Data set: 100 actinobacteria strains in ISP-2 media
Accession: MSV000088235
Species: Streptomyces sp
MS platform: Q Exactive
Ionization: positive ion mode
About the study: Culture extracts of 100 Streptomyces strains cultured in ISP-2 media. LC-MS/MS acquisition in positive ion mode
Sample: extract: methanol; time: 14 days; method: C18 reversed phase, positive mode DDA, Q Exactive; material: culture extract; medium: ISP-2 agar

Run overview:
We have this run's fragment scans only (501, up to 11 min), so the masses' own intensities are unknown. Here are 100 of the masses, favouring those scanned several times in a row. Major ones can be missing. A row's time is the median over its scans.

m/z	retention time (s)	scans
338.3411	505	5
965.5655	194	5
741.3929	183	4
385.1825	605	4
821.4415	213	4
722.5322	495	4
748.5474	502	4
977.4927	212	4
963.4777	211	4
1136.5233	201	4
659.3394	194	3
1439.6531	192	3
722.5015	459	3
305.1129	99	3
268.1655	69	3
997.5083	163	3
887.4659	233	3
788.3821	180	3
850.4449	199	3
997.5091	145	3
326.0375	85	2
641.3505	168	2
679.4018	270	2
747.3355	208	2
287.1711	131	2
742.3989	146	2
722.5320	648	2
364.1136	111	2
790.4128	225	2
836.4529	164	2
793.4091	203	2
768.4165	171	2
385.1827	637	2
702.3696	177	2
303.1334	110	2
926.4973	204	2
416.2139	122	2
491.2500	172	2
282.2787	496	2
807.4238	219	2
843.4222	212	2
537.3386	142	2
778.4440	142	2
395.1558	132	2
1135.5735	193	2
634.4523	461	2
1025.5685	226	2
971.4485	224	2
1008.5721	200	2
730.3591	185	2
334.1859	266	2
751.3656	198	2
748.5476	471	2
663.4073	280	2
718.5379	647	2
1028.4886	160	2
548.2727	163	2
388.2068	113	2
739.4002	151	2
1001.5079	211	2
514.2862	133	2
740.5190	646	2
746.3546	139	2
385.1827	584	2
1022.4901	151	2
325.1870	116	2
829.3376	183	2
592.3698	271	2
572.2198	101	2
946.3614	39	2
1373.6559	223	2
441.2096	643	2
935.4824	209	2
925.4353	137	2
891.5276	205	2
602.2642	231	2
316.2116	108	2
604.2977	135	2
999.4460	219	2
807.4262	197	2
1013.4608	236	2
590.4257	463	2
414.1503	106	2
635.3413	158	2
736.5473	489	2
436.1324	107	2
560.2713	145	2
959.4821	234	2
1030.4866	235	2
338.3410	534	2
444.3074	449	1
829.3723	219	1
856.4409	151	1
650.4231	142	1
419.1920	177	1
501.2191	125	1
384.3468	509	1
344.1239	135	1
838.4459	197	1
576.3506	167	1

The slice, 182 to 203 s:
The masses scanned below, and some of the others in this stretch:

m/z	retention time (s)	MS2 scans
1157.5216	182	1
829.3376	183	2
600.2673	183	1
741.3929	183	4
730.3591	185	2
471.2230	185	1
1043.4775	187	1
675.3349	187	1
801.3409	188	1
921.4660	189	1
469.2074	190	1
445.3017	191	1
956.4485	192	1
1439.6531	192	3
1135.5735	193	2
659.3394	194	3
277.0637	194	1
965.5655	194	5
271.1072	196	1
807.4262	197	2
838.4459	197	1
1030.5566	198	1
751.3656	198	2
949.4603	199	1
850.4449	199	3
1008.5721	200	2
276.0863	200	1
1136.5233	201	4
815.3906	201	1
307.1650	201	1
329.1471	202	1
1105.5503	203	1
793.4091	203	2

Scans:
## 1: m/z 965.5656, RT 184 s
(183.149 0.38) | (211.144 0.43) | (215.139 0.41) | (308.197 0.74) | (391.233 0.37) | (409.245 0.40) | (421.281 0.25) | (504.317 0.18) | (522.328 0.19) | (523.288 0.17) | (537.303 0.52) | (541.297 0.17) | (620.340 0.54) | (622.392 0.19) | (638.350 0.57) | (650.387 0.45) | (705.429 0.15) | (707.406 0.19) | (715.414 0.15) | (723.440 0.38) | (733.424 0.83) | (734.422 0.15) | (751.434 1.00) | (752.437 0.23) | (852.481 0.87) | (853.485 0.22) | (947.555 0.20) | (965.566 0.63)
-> [M+H]+ of C45H76N10O13; a weak lead is CCC(C)C(N)C(=O)N1CCCC1C(=O)N1CCCC1C(=O)NC(CC(C)C)C(=O)NC(C(=O)NC(CCC(N)=O)C(=O)NC(C(=O)N1CCCC1C(=O)NC(C(=O)O)C(C)C)C(C)O)C(C)O or something close to it. Likely class: Polypeptides.
Annotated peaks:
- 183.149: C10H19N2O+
- 211.144: C11H19N2O2+
- 215.139: C10H19N2O3+
- 308.197: C16H26N3O3+
- 852.481: C39H66N9O12+
- 947.555: C45H75N10O12+ loss of H2O
- 965.566: C45H77N10O13+ precursor

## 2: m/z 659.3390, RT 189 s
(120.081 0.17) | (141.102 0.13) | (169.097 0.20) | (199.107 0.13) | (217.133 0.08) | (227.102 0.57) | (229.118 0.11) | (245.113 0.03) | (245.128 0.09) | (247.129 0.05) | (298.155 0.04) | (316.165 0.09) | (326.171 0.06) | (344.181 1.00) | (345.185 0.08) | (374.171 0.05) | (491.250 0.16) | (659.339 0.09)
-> Ion C32H47N6O9+, likely [M+H]+ of C32H46N6O9; structure open. Likely class: Carboxylic acids and derivatives.
Ranked candidates for C32H46N6O9 [M+H]+:
- CC(N)C(=O)N1CCCC1C(=O)NC(Cc1ccccc1)C(=O)N1CCCC1C(=O)NC(CCC(=O)O)C(=O)NC(C(=O)O)C(C)C (in silico): 23%
- none of these: 77%
Annotated peaks:
- 120.081: C8H10N+
- 141.102: C7H13N2O+
- 169.097: C8H13N2O2+
- 199.107: C9H15N2O3+
- 217.133: C13H17N2O+
- 227.102: C10H15N2O4+
- 229.118: C10H17N2O4+
- 245.128: C14H17N2O2+
- 247.129: C10H19N2O5+
- 298.155: C17H20N3O2+
- 316.165: C17H22N3O3+
- 326.171: C15H24N3O5+
- 344.181: C15H26N3O6+
- 374.171: C19H24N3O5+
- 491.250: C24H35N4O7+
- 659.339: C32H47N6O9+ precursor

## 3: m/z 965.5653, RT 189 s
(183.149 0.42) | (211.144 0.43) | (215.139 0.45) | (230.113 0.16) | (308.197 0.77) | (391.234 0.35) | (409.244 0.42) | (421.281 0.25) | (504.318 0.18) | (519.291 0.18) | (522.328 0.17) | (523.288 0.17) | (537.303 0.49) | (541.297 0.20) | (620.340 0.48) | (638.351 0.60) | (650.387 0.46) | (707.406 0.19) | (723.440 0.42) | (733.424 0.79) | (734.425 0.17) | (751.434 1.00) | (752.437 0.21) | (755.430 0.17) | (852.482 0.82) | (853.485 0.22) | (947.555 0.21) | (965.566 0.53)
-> [M+H]+ of C45H76N10O13; a weak lead is CCC(C)C(N)C(=O)N1CCCC1C(=O)N1CCCC1C(=O)NC(CC(C)C)C(=O)NC(C(=O)NC(CCC(N)=O)C(=O)NC(C(=O)N1CCCC1C(=O)NC(C(=O)O)C(C)C)C(C)O)C(C)O or something close to it. Likely class: Polypeptides.
Annotated peaks:
- 183.149: C10H19N2O+
- 211.144: C11H19N2O2+
- 215.139: C10H19N2O3+
- 230.113: C9H16N3O4+
- 308.197: C16H26N3O3+
- 852.482: C39H66N9O12+
- 947.555: C45H75N10O12+ loss of H2O
- 965.566: C45H77N10O13+ precursor

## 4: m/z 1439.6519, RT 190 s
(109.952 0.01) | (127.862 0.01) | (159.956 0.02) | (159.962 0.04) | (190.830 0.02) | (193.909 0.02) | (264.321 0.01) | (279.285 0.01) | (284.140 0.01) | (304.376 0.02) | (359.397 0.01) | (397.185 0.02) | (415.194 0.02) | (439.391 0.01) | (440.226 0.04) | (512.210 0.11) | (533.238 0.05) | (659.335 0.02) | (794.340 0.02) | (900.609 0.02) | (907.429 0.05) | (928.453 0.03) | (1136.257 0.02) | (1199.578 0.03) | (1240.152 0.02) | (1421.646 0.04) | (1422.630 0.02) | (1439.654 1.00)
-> Neutral losses: NH3 to 1422.630, H2O to 1421.646. No confident formula. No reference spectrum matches.

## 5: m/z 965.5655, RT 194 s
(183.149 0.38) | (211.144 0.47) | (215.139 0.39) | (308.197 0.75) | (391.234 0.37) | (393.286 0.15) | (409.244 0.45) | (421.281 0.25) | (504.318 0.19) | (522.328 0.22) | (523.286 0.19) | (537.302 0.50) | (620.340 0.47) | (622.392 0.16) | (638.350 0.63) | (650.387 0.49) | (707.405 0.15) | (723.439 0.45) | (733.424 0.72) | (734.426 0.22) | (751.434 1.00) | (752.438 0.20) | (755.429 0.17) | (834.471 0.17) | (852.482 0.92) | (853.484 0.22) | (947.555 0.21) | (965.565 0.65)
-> [M+H]+ of C45H76N10O13; a weak lead is CCC(C)C(N)C(=O)N1CCCC1C(=O)N1CCCC1C(=O)NC(CC(C)C)C(=O)NC(C(=O)NC(CCC(N)=O)C(=O)NC(C(=O)N1CCCC1C(=O)NC(C(=O)O)C(C)C)C(C)O)C(C)O or something close to it. Likely class: Polypeptides.
Annotated peaks:
- 183.149: C10H19N2O+
- 211.144: C11H19N2O2+
- 215.139: C10H19N2O3+
- 308.197: C16H26N3O3+
- 947.555: C45H75N10O12+ loss of H2O
- 965.565: C45H77N10O13+ precursor

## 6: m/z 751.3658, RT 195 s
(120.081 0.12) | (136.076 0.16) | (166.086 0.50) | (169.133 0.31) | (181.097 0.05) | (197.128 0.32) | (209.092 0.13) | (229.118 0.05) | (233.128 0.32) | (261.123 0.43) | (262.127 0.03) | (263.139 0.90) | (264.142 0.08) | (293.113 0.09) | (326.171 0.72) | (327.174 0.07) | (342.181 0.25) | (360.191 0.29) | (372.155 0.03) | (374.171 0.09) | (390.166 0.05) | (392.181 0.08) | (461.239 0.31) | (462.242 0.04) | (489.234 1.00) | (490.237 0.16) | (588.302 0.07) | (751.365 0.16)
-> [M+H]+ of C38H50N6O10; probably CC(C)C(NC(=O)C1CCCN1C(=O)C(N)Cc1ccc(O)cc1)C(=O)NC(CCC(=O)O)C(=O)N1CCCC1C(=O)NC(Cc1ccccc1)C(=O)O or a near isomer. Likely class: Carboxylic acids and derivatives.
Annotated peaks:
- 120.081: C8H10N+
- 136.076: C8H10NO+
- 166.086: C9H12NO2+
- 169.133: C9H17N2O+
- 181.097: C9H13N2O2+
- 197.128: C10H17N2O2+
- 209.092: C10H13N2O3+
- 229.118: C10H17N2O4+
- 233.128: C13H17N2O2+
- 261.123: C14H17N2O3+
- 263.139: C14H19N2O3+
- 293.113: C14H17N2O5+
- 326.171: C15H24N3O5+
- 342.181: C19H24N3O3+
- 360.191: C19H26N3O4+
- 374.171: C19H24N3O5+
- 390.166: C19H24N3O6+
- 392.181: C19H26N3O6+
- 489.234: C24H33N4O7+
- 588.302: C29H42N5O8+
- 751.365: C38H51N6O10+ precursor

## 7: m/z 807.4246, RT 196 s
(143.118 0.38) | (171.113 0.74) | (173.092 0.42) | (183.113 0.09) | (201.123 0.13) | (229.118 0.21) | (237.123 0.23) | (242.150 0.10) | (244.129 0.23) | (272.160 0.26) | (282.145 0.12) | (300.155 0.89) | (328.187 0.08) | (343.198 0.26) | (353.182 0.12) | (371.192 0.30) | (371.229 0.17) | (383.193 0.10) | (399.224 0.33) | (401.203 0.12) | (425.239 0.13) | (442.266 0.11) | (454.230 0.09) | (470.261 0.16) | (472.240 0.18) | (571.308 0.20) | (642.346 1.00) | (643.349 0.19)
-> Low-mass fragments fit 173.092 C7H13N2O3+. No confident formula. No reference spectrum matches.

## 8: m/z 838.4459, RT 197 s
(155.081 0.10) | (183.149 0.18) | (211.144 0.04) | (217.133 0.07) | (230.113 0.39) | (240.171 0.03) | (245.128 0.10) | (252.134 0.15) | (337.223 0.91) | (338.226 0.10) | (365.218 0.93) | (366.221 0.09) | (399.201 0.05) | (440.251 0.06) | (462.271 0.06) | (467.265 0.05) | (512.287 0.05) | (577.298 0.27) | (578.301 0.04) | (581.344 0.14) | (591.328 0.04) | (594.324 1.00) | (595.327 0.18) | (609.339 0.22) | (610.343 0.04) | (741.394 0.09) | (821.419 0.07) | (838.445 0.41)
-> [M+H]+ of C41H59N9O10; a weak lead is CCC(C)C(NC(=O)C1CCCN1C(=O)CNC(=O)C1CCCN1C(=O)C(Cc1ccccc1)NC(=O)C1CCCN1)C(=O)N1CCCC1C(=O)NC(CC(N)=O)C(=O)O or something close to it. Likely class: Peptidomimetics.
Annotated peaks:
- 155.081: C7H11N2O2+
- 183.149: C10H19N2O+
- 211.144: C11H19N2O2+
- 217.133: C13H17N2O+
- 230.113: C9H16N3O4+
- 245.128: C14H17N2O2+
- 252.134: C12H18N3O3+
- 741.394: C36H53N8O9+ loss of C5H7NO
- 821.419: C41H57N8O10+ loss of NH3
- 838.445: C41H60N9O10+ precursor

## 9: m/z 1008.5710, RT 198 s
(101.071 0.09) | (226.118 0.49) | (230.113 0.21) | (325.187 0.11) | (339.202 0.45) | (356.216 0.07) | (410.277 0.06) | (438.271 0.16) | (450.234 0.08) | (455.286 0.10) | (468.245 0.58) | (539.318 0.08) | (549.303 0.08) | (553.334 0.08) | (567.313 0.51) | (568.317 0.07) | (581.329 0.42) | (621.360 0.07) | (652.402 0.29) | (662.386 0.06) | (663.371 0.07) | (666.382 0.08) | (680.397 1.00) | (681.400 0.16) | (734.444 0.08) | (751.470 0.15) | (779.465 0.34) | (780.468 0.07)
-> [M+H]+ of C46H77N11O14; a weak lead is CCC(C)C(NC(=O)C(CCC(=O)O)NC(=O)C(CC(C)C)NC(=O)C(CCC(N)=O)NC(=O)C1CCCN1C(=O)C(N)C(C)C)C(=O)NC(C(=O)N1CCCC1C(=O)NC(CC(N)=O)C(=O)O)C(C)C or something close to it.
Ranked candidates for C46H77N11O14 [M+H]+:
- CCC(C)C(NC(=O)C(CCC(=O)O)NC(=O)C(CC(C)C)NC(=O)C(CCC(N)=O)NC(=O)C1CCCN1C(=O)C(N)C(C)C)C(=O)NC(C(=O)N1CCCC1C(=O)NC(CC(N)=O)C(=O)O)C(C)C: 26%
- none of these: 74%
Annotated peaks:
- 101.071: C4H9N2O+
- 226.118: C10H16N3O3+
- 230.113: C9H16N3O4+

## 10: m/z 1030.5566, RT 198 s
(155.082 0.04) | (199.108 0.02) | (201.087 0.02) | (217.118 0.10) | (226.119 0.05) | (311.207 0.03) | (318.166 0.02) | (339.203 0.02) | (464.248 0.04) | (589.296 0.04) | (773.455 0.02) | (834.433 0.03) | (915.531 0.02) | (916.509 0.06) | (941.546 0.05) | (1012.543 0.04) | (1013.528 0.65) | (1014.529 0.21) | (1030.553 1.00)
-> Comes out with scan 9, and the two masses fit one molecule, C46H77N11O14, as [M+H]+ there and [M+Na]+ here. [M+Na]+ of C46H77N11O14; a weak lead is CCC(C)C(NC(=O)C(CCC(=O)O)NC(=O)C(CC(C)C)NC(=O)C(CCC(N)=O)NC(=O)C1CCCN1C(=O)C(N)C(C)C)C(=O)NC(C(=O)N1CCCC1C(=O)NC(CC(N)=O)C(=O)O)C(C)C or something close to it. This ion alone may not settle the call.
Annotated peaks:
- 155.082: C7H11N2O2+
- 226.119: C10H16N3O3+
- 1012.543: C46H75N11NaO13+ loss of H2O
- 1013.528: C46H74N10NaO14+ loss of NH3
- 1030.553: C46H77N11NaO14+ precursor

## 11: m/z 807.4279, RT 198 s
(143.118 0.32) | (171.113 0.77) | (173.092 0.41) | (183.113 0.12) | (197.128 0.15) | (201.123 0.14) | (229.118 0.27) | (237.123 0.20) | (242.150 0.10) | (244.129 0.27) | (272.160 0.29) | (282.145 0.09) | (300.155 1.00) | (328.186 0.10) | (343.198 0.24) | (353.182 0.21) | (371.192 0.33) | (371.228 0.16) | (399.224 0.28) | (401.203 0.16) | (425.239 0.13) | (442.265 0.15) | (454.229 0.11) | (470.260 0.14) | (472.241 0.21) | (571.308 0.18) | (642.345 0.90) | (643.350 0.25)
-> Low-mass fragments fit 173.092 C7H13N2O3+. No confident formula. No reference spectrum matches.

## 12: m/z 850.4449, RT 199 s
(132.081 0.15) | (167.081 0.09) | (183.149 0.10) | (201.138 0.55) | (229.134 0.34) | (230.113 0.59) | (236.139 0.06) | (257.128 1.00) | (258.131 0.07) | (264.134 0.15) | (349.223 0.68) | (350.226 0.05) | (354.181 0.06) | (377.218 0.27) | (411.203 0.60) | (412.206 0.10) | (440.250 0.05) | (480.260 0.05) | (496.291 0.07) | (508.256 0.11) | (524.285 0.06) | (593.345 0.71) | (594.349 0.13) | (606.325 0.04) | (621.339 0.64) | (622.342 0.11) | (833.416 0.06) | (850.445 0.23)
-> Best ion formula, uncertain: C42H60N9O10+.
Annotated peaks:
- 132.081: C9H10N+
- 167.081: C8H11N2O2+
- 183.149: C10H19N2O+
- 201.138: C13H17N2+
- 229.134: C14H17N2O+
- 230.113: C9H16N3O4+
- 236.139: C12H18N3O2+
- 257.128: C15H17N2O2+
- 264.134: C13H18N3O3+
- 354.181: C20H24N3O3+
- 833.416: C42H57N8O10+ loss of NH3
- 850.445: C42H60N9O10+ precursor

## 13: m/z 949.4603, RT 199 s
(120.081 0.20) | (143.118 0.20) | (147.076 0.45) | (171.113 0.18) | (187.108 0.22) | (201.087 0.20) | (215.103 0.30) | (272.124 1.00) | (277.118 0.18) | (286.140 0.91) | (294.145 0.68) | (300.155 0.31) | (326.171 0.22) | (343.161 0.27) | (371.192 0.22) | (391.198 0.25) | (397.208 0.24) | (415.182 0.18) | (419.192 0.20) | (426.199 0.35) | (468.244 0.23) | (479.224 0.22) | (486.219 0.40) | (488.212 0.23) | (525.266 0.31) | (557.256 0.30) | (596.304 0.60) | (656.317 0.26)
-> Low-mass fragments fit 147.076 C5H11N2O3+, 120.081 C8H10N+. Often a marker: 120.081 (phenylalanine immonium); isomers are possible. No confident formula. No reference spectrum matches.

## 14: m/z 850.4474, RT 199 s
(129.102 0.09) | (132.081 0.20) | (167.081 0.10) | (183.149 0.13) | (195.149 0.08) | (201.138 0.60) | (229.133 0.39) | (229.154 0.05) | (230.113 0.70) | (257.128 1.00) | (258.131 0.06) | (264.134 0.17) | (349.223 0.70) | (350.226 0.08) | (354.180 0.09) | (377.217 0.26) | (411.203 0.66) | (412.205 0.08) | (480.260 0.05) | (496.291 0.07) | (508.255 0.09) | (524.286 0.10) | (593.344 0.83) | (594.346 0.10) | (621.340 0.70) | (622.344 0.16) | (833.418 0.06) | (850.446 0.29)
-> Best ion formula, uncertain: C42H60N9O10+.
Annotated peaks:
- 129.102: C6H13N2O+
- 132.081: C9H10N+
- 167.081: C8H11N2O2+
- 183.149: C10H19N2O+
- 195.149: C11H19N2O+
- 201.138: C13H17N2+
- 229.133: C14H17N2O+
- 229.154: C11H21N2O3+
- 230.113: C9H16N3O4+
- 257.128: C15H17N2O2+
- 264.134: C13H18N3O3+
- 833.418: C42H57N8O10+ loss of NH3
- 850.446: C42H60N9O10+ precursor

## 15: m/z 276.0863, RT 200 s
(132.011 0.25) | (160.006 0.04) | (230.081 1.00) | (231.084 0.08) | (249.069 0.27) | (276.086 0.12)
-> Best ion formula, uncertain: C14H14NO5+.
Annotated peaks:
- 230.081: C13H12NO3+ loss of CH2O2
- 276.086: C14H14NO5+ precursor

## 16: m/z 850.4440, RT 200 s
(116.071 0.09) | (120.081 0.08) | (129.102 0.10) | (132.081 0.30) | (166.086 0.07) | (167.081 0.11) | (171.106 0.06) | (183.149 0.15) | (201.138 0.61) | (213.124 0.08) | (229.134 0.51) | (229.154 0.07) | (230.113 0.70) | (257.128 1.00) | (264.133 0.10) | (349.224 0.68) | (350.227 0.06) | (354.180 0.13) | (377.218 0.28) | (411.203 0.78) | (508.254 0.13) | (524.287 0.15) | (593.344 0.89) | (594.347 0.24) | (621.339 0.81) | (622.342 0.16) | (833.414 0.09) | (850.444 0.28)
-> Best ion formula, uncertain: C42H60N9O10+.
Annotated peaks:
- 116.071: C5H10NO2+
- 120.081: C8H10N+
- 129.102: C6H13N2O+
- 132.081: C9H10N+
- 166.086: C9H12NO2+
- 167.081: C8H11N2O2+
- 183.149: C10H19N2O+
- 201.138: C13H17N2+
- 213.124: C10H17N2O3+
- 229.134: C14H17N2O+
- 229.154: C11H21N2O3+
- 230.113: C9H16N3O4+
- 257.128: C15H17N2O2+
- 264.133: C13H18N3O3+
- 850.444: C42H60N9O10+ precursor

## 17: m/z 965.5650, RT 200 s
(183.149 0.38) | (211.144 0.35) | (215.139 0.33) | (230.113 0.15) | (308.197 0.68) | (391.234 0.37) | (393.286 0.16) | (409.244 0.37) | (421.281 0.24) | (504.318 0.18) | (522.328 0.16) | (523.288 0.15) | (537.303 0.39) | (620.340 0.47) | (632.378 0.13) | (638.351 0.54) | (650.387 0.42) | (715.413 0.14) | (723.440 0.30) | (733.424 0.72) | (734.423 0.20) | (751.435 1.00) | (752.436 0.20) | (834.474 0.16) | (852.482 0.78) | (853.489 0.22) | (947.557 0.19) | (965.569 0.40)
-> [M+H]+ of C45H76N10O13; a weak lead is CCC(C)C(N)C(=O)N1CCCC1C(=O)N1CCCC1C(=O)NC(CC(C)C)C(=O)NC(C(=O)NC(CCC(N)=O)C(=O)NC(C(=O)N1CCCC1C(=O)NC(C(=O)O)C(C)C)C(C)O)C(C)O or something close to it. Likely class: Polypeptides.
Annotated peaks:
- 183.149: C10H19N2O+
- 211.144: C11H19N2O2+
- 215.139: C10H19N2O3+
- 230.113: C9H16N3O4+
- 308.197: C16H26N3O3+
- 852.482: C39H66N9O12+
- 947.557: C45H75N10O12+ loss of H2O
- 965.569: C45H77N10O13+ precursor

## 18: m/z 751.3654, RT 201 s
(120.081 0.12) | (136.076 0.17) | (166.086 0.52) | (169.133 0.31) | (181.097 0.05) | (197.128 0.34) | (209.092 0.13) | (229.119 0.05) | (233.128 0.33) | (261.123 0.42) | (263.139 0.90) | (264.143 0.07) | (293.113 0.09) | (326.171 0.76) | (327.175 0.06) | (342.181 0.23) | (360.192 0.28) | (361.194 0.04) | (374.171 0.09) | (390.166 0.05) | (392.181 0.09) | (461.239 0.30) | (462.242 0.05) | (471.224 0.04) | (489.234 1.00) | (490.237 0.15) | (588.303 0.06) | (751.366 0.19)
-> [M+H]+ of C38H50N6O10; probably CC(C)C(NC(=O)C1CCCN1C(=O)C(N)Cc1ccc(O)cc1)C(=O)NC(CCC(=O)O)C(=O)N1CCCC1C(=O)NC(Cc1ccccc1)C(=O)O or a near isomer. Likely class: Carboxylic acids and derivatives.
Annotated peaks:
- 120.081: C8H10N+
- 136.076: C8H10NO+
- 166.086: C9H12NO2+
- 169.133: C9H17N2O+
- 181.097: C9H13N2O2+
- 197.128: C10H17N2O2+
- 209.092: C10H13N2O3+
- 233.128: C13H17N2O2+
- 261.123: C14H17N2O3+
- 263.139: C14H19N2O3+
- 326.171: C15H24N3O5+
- 342.181: C19H24N3O3+
- 360.192: C19H26N3O4+
- 374.171: C19H24N3O5+
- 390.166: C19H24N3O6+
- 392.181: C19H26N3O6+
- 489.234: C24H33N4O7+
- 588.303: C29H42N5O8+
- 751.366: C38H51N6O10+ precursor

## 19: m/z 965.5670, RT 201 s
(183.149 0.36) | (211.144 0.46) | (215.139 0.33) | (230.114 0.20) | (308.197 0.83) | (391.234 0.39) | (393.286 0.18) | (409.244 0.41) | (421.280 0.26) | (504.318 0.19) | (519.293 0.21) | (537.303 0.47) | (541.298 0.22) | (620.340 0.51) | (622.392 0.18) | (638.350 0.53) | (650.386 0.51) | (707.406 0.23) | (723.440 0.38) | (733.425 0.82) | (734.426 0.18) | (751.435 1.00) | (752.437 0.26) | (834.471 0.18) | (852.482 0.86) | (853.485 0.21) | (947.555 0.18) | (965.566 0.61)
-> Ion C45H77N10O13+, likely [M+H]+ of C45H76N10O13; structure open.
Ranked candidates for C45H76N10O13 [M+H]+:
- CCC(C)C(N)C(=O)N1CCCC1C(=O)N1CCCC1C(=O)NC(CC(C)C)C(=O)NC(C(=O)NC(CCC(N)=O)C(=O)NC(C(=O)N1CCCC1C(=O)NC(C(=O)O)C(C)C)C(C)O)C(C)O: 51%
- none of these: 49%
Annotated peaks:
- 183.149: C10H19N2O+
- 211.144: C11H19N2O2+
- 215.139: C10H19N2O3+
- 230.114: C9H16N3O4+
- 308.197: C16H26N3O3+
- 947.555: C45H75N10O12+ loss of H2O
- 965.566: C45H77N10O13+ precursor

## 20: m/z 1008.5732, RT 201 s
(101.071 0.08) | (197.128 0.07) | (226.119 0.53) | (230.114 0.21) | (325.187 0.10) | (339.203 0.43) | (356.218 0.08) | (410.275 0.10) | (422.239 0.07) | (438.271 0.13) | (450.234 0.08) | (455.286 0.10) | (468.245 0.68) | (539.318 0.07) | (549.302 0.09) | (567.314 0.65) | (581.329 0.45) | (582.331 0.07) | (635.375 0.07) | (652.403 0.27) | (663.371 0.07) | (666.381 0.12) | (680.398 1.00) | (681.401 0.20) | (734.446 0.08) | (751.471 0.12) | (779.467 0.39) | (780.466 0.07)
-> [M+H]+ of C46H77N11O14; a weak lead is CCC(C)C(NC(=O)C(CCC(=O)O)NC(=O)C(CC(C)C)NC(=O)C(CCC(N)=O)NC(=O)C1CCCN1C(=O)C(N)C(C)C)C(=O)NC(C(=O)N1CCCC1C(=O)NC(CC(N)=O)C(=O)O)C(C)C or something close to it.
Ranked candidates for C46H77N11O14 [M+H]+:
- CCC(C)C(NC(=O)C(CCC(=O)O)NC(=O)C(CC(C)C)NC(=O)C(CCC(N)=O)NC(=O)C1CCCN1C(=O)C(N)C(C)C)C(=O)NC(C(=O)N1CCCC1C(=O)NC(CC(N)=O)C(=O)O)C(C)C: 26%
- none of these: 74%
Annotated peaks:
- 101.071: C4H9N2O+
- 197.128: C10H17N2O2+
- 226.119: C10H16N3O3+
- 230.114: C9H16N3O4+

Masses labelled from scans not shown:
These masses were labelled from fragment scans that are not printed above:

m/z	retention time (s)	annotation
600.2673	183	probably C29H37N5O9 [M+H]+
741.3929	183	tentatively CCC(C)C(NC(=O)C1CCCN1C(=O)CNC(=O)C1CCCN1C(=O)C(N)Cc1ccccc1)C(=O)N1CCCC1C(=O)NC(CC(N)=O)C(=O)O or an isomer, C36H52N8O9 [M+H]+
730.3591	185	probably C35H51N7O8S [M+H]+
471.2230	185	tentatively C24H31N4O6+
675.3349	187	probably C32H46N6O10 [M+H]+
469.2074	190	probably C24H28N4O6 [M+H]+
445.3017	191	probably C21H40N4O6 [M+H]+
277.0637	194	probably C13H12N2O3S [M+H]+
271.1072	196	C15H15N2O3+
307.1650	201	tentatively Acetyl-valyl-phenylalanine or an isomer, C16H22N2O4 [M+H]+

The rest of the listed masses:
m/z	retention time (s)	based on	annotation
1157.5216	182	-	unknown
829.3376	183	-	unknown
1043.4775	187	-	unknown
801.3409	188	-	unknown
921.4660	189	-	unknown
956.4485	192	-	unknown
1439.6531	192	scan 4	unknown
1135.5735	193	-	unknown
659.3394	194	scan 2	probably C32H46N6O9 [M+H]+
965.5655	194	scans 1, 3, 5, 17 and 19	tentatively CCC(C)C(N)C(=O)N1CCCC1C(=O)N1CCCC1C(=O)NC(CC(C)C)C(=O)NC(C(=O)NC(CCC(N)=O)C(=O)NC(C(=O)N1CCCC1C(=O)NC(C(=O)O)C(C)C)C(C)O)C(C)O or an isomer, C45H76N10O13 [M+H]+
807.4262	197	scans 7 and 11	unknown
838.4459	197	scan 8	tentatively CCC(C)C(NC(=O)C1CCCN1C(=O)CNC(=O)C1CCCN1C(=O)C(Cc1ccccc1)NC(=O)C1CCCN1)C(=O)N1CCCC1C(=O)NC(CC(N)=O)C(=O)O or an isomer, C41H59N9O10 [M+H]+
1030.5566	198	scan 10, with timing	probably [M+Na]+ of the molecule that gives 1008.5721 (C46H77N11O14)
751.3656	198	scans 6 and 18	likely CC(C)C(NC(=O)C1CCCN1C(=O)C(N)Cc1ccc(O)cc1)C(=O)NC(CCC(=O)O)C(=O)N1CCCC1C(=O)NC(Cc1ccccc1)C(=O)O or an isomer, C38H50N6O10 [M+H]+
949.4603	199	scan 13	unknown
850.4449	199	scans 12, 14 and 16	tentatively C42H60N9O10+
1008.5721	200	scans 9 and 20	tentatively CCC(C)C(NC(=O)C(CCC(=O)O)NC(=O)C(CC(C)C)NC(=O)C(CCC(N)=O)NC(=O)C1CCCN1C(=O)C(N)C(C)C)C(=O)NC(C(=O)N1CCCC1C(=O)NC(CC(N)=O)C(=O)O)C(C)C or an isomer, C46H77N11O14 [M+H]+
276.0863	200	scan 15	tentatively C14H14NO5+
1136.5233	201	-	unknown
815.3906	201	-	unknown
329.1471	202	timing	probably [M+Na]+ of the molecule that gives 307.1650 (tentatively Acetyl-valyl-phenylalanine or an isomer)
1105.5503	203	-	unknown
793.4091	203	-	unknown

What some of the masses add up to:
- At 200 s, 2 masses probably come from one molecule, tentatively CCC(C)C(NC(=O)C(CCC(=O)O)NC(=O)C(CC(C)C)NC(=O)C(CCC(N)=O)NC(=O)C1CCCN1C(=O)C(N)C(C)C)C(=O)NC(C(=O)N1CCCC1C(=O)NC(CC(N)=O)C(=O)O)C(C)C or an isomer (C46H77N11O14): 1008.5721 [M+H]+ and 1030.5566 [M+Na]+.
- At 201 s, 2 masses probably come from one molecule, tentatively Acetyl-valyl-phenylalanine or an isomer (C16H22N2O4): 307.1650 [M+H]+ and 329.1471 [M+Na]+.